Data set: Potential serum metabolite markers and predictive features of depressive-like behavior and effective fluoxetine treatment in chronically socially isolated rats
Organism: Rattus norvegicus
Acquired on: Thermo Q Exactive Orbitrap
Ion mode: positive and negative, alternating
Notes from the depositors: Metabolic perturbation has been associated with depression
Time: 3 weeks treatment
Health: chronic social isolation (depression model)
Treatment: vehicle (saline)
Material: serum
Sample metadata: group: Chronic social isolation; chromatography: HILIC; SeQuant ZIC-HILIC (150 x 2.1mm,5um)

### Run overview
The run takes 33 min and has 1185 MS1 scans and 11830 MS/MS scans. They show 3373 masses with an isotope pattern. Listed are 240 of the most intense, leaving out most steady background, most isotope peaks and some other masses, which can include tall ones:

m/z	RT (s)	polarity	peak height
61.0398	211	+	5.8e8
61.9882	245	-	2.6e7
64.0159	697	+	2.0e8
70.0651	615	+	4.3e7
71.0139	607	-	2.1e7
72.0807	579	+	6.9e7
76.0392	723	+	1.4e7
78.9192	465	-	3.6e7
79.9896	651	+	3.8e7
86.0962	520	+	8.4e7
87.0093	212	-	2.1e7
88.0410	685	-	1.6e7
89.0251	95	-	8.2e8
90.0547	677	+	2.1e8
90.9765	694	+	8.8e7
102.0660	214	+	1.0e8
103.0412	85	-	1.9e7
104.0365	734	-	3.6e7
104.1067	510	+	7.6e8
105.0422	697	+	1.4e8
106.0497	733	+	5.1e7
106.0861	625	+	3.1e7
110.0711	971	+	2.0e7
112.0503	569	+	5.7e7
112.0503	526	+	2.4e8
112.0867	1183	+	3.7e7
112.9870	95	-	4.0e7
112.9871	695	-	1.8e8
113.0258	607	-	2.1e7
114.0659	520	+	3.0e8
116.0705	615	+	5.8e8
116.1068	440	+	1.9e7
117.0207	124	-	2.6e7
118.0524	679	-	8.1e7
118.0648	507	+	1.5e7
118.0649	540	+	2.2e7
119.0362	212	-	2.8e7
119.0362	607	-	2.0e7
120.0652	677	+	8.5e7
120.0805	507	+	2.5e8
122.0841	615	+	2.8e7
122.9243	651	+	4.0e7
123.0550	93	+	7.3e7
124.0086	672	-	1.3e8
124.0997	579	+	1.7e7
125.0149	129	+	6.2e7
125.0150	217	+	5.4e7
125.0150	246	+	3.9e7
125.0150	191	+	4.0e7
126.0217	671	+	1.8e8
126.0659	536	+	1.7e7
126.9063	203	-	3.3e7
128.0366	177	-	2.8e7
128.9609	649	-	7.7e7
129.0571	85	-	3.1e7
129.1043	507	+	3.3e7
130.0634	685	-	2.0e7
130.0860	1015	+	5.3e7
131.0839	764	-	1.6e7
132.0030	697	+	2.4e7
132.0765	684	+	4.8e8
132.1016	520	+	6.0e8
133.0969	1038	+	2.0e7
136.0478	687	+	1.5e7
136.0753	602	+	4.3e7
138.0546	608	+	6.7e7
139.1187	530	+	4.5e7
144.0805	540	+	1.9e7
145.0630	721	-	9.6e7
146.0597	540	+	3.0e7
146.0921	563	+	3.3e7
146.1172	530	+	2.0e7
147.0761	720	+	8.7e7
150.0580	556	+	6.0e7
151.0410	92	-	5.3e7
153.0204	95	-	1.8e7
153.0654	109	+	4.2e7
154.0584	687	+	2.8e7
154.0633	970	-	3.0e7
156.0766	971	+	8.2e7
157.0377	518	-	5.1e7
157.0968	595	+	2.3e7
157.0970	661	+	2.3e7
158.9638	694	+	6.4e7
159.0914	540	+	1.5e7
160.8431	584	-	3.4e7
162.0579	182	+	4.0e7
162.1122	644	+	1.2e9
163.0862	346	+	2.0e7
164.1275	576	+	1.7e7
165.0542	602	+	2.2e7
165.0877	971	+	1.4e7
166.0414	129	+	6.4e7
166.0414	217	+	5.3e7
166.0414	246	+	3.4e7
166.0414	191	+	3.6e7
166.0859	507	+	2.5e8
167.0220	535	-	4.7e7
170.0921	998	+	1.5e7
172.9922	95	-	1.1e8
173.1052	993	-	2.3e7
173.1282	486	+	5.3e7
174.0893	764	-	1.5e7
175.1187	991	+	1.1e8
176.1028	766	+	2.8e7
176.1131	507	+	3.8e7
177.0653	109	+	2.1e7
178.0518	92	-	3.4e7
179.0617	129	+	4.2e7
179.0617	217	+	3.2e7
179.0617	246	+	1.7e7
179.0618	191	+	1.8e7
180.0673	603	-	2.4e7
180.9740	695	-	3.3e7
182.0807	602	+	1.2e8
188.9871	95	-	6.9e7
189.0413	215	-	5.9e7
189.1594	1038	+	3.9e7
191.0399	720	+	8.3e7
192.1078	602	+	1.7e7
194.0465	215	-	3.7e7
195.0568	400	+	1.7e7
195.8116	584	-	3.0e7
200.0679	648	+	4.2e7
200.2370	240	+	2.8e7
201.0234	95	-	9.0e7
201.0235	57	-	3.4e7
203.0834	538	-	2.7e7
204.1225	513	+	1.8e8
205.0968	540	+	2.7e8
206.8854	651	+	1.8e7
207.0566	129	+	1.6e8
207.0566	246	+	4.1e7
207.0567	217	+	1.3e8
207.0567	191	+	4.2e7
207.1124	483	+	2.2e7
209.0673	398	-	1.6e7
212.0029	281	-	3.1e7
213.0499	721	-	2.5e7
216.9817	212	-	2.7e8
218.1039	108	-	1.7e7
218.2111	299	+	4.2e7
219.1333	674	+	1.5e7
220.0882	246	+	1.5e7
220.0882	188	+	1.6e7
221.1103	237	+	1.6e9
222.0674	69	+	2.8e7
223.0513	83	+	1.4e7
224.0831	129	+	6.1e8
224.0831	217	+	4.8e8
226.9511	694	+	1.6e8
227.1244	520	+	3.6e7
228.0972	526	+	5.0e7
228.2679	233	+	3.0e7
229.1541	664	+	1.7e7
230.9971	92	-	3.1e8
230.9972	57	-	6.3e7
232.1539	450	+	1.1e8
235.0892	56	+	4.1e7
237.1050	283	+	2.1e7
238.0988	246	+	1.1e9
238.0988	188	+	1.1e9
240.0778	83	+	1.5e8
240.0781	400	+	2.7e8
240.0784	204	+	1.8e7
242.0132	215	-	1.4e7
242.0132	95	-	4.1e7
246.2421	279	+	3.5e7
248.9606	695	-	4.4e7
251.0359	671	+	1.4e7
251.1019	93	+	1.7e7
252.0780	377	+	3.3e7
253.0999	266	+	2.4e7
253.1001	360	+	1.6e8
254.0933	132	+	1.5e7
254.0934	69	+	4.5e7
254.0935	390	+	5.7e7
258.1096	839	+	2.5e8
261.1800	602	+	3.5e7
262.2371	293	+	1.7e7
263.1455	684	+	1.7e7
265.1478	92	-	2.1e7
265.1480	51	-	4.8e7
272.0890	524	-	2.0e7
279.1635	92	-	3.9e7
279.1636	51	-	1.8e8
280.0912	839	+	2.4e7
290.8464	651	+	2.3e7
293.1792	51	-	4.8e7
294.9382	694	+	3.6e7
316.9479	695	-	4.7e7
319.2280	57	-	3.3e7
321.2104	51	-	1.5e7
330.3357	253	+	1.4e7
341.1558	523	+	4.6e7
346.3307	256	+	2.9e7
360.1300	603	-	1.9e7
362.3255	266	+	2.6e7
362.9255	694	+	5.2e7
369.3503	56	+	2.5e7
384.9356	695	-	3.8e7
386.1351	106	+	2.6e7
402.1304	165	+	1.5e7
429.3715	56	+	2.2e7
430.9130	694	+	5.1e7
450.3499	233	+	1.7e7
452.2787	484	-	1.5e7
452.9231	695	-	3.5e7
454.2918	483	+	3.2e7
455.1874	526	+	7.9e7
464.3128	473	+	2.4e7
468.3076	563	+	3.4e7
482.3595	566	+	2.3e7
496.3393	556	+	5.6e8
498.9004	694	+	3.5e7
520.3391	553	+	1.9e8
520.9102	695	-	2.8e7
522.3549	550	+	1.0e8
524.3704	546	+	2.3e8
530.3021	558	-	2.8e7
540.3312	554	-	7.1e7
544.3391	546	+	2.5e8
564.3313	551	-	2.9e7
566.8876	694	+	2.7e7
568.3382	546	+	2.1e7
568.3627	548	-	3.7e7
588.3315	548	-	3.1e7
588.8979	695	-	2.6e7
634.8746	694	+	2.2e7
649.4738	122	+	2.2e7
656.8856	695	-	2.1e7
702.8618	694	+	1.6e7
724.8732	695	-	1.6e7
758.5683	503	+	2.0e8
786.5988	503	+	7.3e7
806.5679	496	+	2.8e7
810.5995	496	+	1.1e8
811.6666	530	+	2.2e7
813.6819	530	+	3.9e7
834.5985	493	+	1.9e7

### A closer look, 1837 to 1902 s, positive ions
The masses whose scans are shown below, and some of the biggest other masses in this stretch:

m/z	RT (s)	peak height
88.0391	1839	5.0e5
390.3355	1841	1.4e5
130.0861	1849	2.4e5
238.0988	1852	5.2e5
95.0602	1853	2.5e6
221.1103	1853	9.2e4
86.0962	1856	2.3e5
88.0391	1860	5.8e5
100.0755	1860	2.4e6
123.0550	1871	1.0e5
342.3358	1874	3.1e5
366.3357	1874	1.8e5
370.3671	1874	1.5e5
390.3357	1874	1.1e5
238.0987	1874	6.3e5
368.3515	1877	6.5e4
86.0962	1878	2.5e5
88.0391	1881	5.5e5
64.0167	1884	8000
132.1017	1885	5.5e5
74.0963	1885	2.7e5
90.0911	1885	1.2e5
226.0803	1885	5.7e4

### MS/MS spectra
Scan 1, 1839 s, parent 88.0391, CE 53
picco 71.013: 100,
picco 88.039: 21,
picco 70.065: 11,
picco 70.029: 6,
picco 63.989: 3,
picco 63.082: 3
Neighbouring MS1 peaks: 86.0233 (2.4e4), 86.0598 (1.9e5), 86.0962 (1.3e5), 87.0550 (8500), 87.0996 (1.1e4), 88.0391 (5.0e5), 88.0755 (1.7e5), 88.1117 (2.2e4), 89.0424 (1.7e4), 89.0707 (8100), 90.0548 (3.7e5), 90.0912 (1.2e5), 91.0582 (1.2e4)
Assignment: Composition C3H6NO2+; not identified further.
Peak formulas, by exact mass:
  70.029 = C3H4NO+ loss of H2O
  71.013 = C3H3O2+ loss of NH3
  88.039 = precursor

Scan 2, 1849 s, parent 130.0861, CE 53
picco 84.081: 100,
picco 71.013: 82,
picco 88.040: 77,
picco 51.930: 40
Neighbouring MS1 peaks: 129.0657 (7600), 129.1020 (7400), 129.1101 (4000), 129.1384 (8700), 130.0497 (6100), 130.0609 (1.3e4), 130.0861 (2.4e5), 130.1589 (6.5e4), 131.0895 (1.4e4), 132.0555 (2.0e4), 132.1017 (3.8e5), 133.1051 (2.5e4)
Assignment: Composition C6H12NO2+; not identified further. Likely class: Carboxylic acids and derivatives.
Peak formulas, by exact mass:
  71.013 = C3H3O2+ loss of C3H9N
  84.081 = C5H10N+ loss of CH2O2
  88.040 = C3H6NO2+ loss of C3H6

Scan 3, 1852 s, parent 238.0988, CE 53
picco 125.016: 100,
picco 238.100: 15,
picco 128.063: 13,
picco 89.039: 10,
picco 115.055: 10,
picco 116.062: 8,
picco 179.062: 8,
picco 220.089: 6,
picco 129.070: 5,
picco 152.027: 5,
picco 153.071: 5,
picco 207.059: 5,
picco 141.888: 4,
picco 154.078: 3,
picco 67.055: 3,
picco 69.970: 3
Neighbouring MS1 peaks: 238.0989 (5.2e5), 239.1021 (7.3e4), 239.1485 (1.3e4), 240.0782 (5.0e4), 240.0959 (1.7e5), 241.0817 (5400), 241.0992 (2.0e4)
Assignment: C13H16ClNO, [M+H]+: Ketamine or an isomer (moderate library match). CNC1(c2ccccc2Cl)CCCCC1=O. Class: Benzenoids / Benzene and substituted derivatives.
Peak formulas, by exact mass:
  67.055 = C5H7+
  89.039 = C7H5+
  115.055 = C9H7+
  125.016 = C7H6Cl+
  128.063 = C10H8+•
  129.070 = C10H9+
  152.027 = C8H7ClN+ loss of C5H10O
  238.100 = precursor

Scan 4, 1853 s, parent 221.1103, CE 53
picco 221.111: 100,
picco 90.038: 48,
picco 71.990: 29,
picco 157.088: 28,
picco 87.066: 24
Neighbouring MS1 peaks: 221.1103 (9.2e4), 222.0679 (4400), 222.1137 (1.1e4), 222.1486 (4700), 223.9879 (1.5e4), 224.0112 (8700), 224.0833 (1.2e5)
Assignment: Xylazine, Cc1cccc(C)c1NC1=NCCCS1; C12H16N2S, [M+H]+. No standard was run. Likely class: Benzene and substituted derivatives.
Candidates for C12H16N2S [M+H]+, with the chance of each:
  Xylazine, Cc1cccc(C)c1NC1=NCCCS1 (0.96)
  something else (0.04)
Peak formulas, by exact mass:
  71.990 = C2H2NS+
  90.038 = C3H8NS+
  157.088 = C11H11N+•
  221.111 = precursor

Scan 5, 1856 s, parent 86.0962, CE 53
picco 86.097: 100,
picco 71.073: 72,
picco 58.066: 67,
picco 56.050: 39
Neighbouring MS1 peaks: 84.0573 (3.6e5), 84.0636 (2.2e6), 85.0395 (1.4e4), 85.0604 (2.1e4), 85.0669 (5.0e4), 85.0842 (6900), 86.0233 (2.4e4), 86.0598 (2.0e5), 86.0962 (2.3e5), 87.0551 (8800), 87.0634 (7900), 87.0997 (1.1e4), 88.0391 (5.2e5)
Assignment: Composition C5H12N+; not identified further. Likely class: Organonitrogen compounds.
Peak formulas, by exact mass:
  56.050 = C3H6N+ loss of C2H6
  58.066 = C3H8N+ loss of C2H4
  86.097 = precursor

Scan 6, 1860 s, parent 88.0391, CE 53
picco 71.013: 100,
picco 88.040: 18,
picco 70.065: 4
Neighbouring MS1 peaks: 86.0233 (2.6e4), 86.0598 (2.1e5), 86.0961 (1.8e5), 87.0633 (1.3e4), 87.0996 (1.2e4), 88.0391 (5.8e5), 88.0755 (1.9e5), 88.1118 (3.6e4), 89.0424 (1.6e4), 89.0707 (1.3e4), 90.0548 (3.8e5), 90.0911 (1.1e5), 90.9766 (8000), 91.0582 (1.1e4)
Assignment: Composition C3H6NO2+; not identified further.
Peak formulas, by exact mass:
  71.013 = C3H3O2+ loss of NH3
  88.040 = precursor

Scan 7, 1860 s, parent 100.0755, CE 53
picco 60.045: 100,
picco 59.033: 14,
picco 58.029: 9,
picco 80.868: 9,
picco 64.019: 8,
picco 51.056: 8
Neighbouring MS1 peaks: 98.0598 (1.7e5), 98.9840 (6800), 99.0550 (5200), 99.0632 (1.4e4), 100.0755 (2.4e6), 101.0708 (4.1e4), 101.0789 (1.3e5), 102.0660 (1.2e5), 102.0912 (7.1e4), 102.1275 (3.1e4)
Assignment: Composition C5H10NO+; not identified further.
Peak formulas, by exact mass:
  58.029 = C2H4NO+ loss of C3H6
  60.045 = C2H6NO+ loss of C3H4

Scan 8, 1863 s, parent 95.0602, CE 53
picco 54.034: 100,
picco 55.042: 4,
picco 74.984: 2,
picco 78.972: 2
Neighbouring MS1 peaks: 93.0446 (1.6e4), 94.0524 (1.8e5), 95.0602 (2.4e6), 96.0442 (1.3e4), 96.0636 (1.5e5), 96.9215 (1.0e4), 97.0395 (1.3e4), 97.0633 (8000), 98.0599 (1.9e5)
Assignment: Composition C5H7N2+; not identified further.
Peak formulas, by exact mass:
  54.034 = C3H4N+ loss of C2H3N

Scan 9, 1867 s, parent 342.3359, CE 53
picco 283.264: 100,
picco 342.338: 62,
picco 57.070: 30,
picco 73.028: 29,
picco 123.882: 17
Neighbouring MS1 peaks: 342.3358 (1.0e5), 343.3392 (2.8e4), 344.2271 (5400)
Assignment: Composition C21H44NO2+; not identified further.
Candidates for C21H44NO2 [M]+, with the chance of each:
  hexadecanoylcholine, CCCCCCCCCCCCCCCC(=O)OCC[N+](C)(C)C (0.27)
  something else (0.73)
Peak formulas, by exact mass:
  57.070 = C4H9+
  73.028 = C3H5O2+
  283.264 = C18H35O2+ loss of C3H9N
  342.338 = precursor

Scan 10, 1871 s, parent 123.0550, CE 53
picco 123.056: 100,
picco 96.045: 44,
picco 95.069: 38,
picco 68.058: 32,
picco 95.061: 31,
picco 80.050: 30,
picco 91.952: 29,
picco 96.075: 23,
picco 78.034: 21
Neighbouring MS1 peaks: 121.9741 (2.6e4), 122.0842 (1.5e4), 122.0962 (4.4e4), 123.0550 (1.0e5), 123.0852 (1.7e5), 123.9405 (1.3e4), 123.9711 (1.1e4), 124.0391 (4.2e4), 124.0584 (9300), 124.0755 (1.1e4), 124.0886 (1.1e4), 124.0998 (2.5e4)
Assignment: Ion C6H7N2O+, likely [M+H]+ of C6H6N2O; structure open.
Candidates for C6H6N2O [M+H]+, with the chance of each:
  Nicotinamide, NC(=O)c1cccnc1 (0.05)
  2-amino-4-iminocyclohexa-2,5-dien-1-one, N=C1C=CC(=O)C(N)=C1 (0.05)
  Isonicotinamide, NC(=O)c1ccncc1 (0.05)
  4,5-dihydro-1H-pyrrolo[3,4-b]pyrrol-6-one, O=C1NCc2cc[nH]c21 (0.03)
  something else (0.82)
Peak formulas, by exact mass:
  78.034 = C5H4N+ loss of CH3NO
  80.050 = C5H6N+ loss of HNCO
  95.061 = C5H7N2+ loss of CO
  96.045 = C5H6NO+ loss of HCN
  123.056 = precursor

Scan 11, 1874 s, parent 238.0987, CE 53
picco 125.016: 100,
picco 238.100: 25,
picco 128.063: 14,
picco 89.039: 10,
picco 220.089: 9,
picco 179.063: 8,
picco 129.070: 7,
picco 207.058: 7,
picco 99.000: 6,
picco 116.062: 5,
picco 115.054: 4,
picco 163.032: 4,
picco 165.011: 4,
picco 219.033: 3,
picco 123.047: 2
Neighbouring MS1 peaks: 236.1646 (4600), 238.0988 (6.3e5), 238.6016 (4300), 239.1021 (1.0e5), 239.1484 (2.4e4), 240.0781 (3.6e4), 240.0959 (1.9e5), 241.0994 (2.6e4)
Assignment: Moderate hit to Ketamine, CNC1(c2ccccc2Cl)CCCCC1=O; C13H16ClNO as [M+H]+. The formula is firmer than the structure. Compound class: Benzene and substituted derivatives.
Peak formulas, by exact mass:
  89.039 = C7H5+
  99.000 = C5H4Cl+
  115.054 = C9H7+
  125.016 = C7H6Cl+
  128.063 = C10H8+•
  129.070 = C10H9+
  163.032 = C10H8Cl+ loss of C3H9NO
  165.011 = C9H6ClO+ loss of C4H11N
  238.100 = precursor

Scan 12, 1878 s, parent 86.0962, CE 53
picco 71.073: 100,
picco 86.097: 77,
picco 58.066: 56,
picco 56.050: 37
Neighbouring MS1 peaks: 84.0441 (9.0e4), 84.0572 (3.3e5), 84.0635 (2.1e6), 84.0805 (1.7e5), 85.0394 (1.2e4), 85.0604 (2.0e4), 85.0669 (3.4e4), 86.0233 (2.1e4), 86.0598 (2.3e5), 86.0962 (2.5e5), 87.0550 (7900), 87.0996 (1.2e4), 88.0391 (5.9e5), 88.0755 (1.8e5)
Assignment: Composition C5H12N+; not identified further. Likely class: Organonitrogen compounds.
Peak formulas, by exact mass:
  56.050 = C3H6N+ loss of C2H6
  58.066 = C3H8N+ loss of C2H4
  86.097 = precursor

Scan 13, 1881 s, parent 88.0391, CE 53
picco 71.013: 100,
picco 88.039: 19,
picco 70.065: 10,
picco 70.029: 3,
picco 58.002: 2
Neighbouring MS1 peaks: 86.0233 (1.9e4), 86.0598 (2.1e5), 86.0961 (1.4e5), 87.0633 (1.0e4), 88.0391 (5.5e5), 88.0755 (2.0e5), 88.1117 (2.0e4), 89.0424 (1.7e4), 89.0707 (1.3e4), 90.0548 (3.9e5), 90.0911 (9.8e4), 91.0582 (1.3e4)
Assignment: Composition C3H6NO2+; not identified further.
Peak formulas, by exact mass:
  71.013 = C3H3O2+ loss of NH3
  88.039 = precursor

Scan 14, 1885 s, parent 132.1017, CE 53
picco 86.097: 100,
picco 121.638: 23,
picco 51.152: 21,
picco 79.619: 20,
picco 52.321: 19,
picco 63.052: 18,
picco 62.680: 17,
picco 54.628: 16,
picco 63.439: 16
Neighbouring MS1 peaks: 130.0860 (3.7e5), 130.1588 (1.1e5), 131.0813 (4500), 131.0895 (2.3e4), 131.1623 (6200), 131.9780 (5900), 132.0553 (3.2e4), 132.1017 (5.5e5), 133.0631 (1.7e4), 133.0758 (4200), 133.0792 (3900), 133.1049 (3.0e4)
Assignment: Composition C6H14NO2+; not identified further. Much of the strong signal is not assigned to this ion.

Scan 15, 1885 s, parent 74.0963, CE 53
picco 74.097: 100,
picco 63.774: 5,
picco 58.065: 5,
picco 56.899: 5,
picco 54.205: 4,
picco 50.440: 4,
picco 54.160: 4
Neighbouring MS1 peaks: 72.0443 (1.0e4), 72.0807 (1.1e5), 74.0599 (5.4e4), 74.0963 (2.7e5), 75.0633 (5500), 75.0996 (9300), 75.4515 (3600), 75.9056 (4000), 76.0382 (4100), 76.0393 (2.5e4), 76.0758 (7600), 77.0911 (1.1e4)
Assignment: Composition C4H12N+; not identified further. This scan alone may not settle the call.

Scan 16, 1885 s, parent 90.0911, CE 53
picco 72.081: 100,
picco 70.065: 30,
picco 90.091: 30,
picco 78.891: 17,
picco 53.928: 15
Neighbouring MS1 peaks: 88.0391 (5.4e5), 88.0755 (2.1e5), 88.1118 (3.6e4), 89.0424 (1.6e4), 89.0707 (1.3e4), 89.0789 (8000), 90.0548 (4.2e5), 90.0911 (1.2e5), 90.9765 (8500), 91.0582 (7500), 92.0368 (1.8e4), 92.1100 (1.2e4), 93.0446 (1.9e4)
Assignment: Ion C4H12NO+, likely [M+H]+ of C4H11NO; structure open. The spectrum may be mixed.
Candidates for C4H11NO [M+H]+, with the chance of each:
  Dimethylethanolamine, CN(C)CCO (0.41)
  2-(ethylamino)ethanol, CCNCCO (0.12)
  3-hydroxypropyl(methanidyl)azanium, [CH2-][NH2+]CCCO (0.04)
  something else (0.43)
Peak formulas, by exact mass:
  72.081 = C4H10N+ loss of H2O
  90.091 = precursor

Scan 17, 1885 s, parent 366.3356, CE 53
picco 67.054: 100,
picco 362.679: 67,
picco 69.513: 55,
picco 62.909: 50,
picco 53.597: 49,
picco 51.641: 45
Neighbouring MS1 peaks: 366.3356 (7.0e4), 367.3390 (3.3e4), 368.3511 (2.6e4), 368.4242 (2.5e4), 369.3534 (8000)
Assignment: Ion formula probably C23H44NO2+. Much of the strong signal is not assigned to this ion.

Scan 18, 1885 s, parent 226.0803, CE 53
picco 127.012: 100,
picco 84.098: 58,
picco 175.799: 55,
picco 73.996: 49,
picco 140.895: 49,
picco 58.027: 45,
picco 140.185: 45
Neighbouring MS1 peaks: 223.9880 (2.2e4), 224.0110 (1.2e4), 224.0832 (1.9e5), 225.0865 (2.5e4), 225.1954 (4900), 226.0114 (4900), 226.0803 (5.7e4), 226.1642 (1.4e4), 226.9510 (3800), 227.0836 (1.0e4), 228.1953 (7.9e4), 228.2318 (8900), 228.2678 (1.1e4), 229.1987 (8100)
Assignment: Ion formula probably C12H15ClNO+. What was isolated is the M+2 isotope of that ion.

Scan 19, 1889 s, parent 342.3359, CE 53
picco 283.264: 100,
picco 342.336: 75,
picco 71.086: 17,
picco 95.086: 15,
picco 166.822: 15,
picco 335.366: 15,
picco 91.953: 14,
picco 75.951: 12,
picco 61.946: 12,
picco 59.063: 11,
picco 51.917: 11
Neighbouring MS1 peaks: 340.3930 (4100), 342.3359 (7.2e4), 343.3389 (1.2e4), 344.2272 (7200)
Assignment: Composition C21H44NO2+; not identified further.
Candidates, with the chance of each:
  hexadecanoylcholine, CCCCCCCCCCCCCCCC(=O)OCC[N+](C)(C)C as [M]+ (0.39)
  3-methylbutyl hexadec-9-enoate, CCCCCCC=CCCCCCCCC(=O)OCCC(C)C as [M+NH4]+ (0.06)
  something else (0.55)
Peak formulas, by exact mass:
  71.086 = C5H11+
  95.086 = C7H11+
  283.264 = C18H35O2+ loss of C3H9N
  342.336 = precursor

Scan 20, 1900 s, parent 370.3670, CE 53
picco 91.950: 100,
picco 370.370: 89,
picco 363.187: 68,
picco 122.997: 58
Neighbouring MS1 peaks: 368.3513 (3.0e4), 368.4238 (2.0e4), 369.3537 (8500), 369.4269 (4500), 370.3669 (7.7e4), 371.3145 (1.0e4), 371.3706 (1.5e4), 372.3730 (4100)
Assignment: Composition C23H48NO2+; not identified further. This scan alone may not settle the call. Much of the strong signal is not assigned to this ion.

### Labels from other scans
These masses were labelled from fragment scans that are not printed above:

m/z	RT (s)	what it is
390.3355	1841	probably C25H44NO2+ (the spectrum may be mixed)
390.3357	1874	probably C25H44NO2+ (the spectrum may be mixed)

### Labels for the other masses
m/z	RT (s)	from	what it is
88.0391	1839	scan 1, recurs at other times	C3H6NO2+ (perhaps background, or a peak's tail)
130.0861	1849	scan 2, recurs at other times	C6H12NO2+ (perhaps background, or a peak's tail)
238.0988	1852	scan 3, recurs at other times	tentatively Ketamine or an isomer, C13H16ClNO [M+H]+ (perhaps background, or a peak's tail)
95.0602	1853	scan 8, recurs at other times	C5H7N2+ (perhaps background, or a peak's tail)
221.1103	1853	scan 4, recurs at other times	Xylazine, C12H16N2S [M+H]+ (perhaps background, or a peak's tail)
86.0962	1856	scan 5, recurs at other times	C5H12N+ (perhaps background, or a peak's tail)
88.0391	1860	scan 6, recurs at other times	C3H6NO2+ (perhaps background, or a peak's tail)
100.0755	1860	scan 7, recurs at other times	C5H10NO+ (perhaps background, or a peak's tail)
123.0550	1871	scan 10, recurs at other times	probably C6H6N2O [M+H]+ (perhaps background, or a peak's tail)
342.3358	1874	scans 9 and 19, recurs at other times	C21H44NO2+ (perhaps background, or a peak's tail)
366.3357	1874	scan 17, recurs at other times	tentatively C23H44NO2+ (the spectrum may be mixed) (perhaps background, or a peak's tail)
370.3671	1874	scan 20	probably C23H48NO2+ (the spectrum may be mixed)
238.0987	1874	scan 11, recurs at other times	tentatively Ketamine or an isomer, C13H16ClNO [M+H]+ (perhaps background, or a peak's tail)
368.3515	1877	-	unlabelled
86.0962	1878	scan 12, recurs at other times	C5H12N+ (perhaps background, or a peak's tail)
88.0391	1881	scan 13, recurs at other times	C3H6NO2+ (perhaps background, or a peak's tail)
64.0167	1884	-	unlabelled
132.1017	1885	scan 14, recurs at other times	probably C6H14NO2+ (the spectrum may be mixed) (perhaps background, or a peak's tail)
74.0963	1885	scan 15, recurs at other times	probably C4H12N+ (perhaps background, or a peak's tail)
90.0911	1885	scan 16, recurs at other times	probably C4H11NO [M+H]+ (the spectrum may be mixed) (perhaps background, or a peak's tail)
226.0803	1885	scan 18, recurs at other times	perhaps an isotope peak of C12H15ClNO+ (perhaps background, or a peak's tail)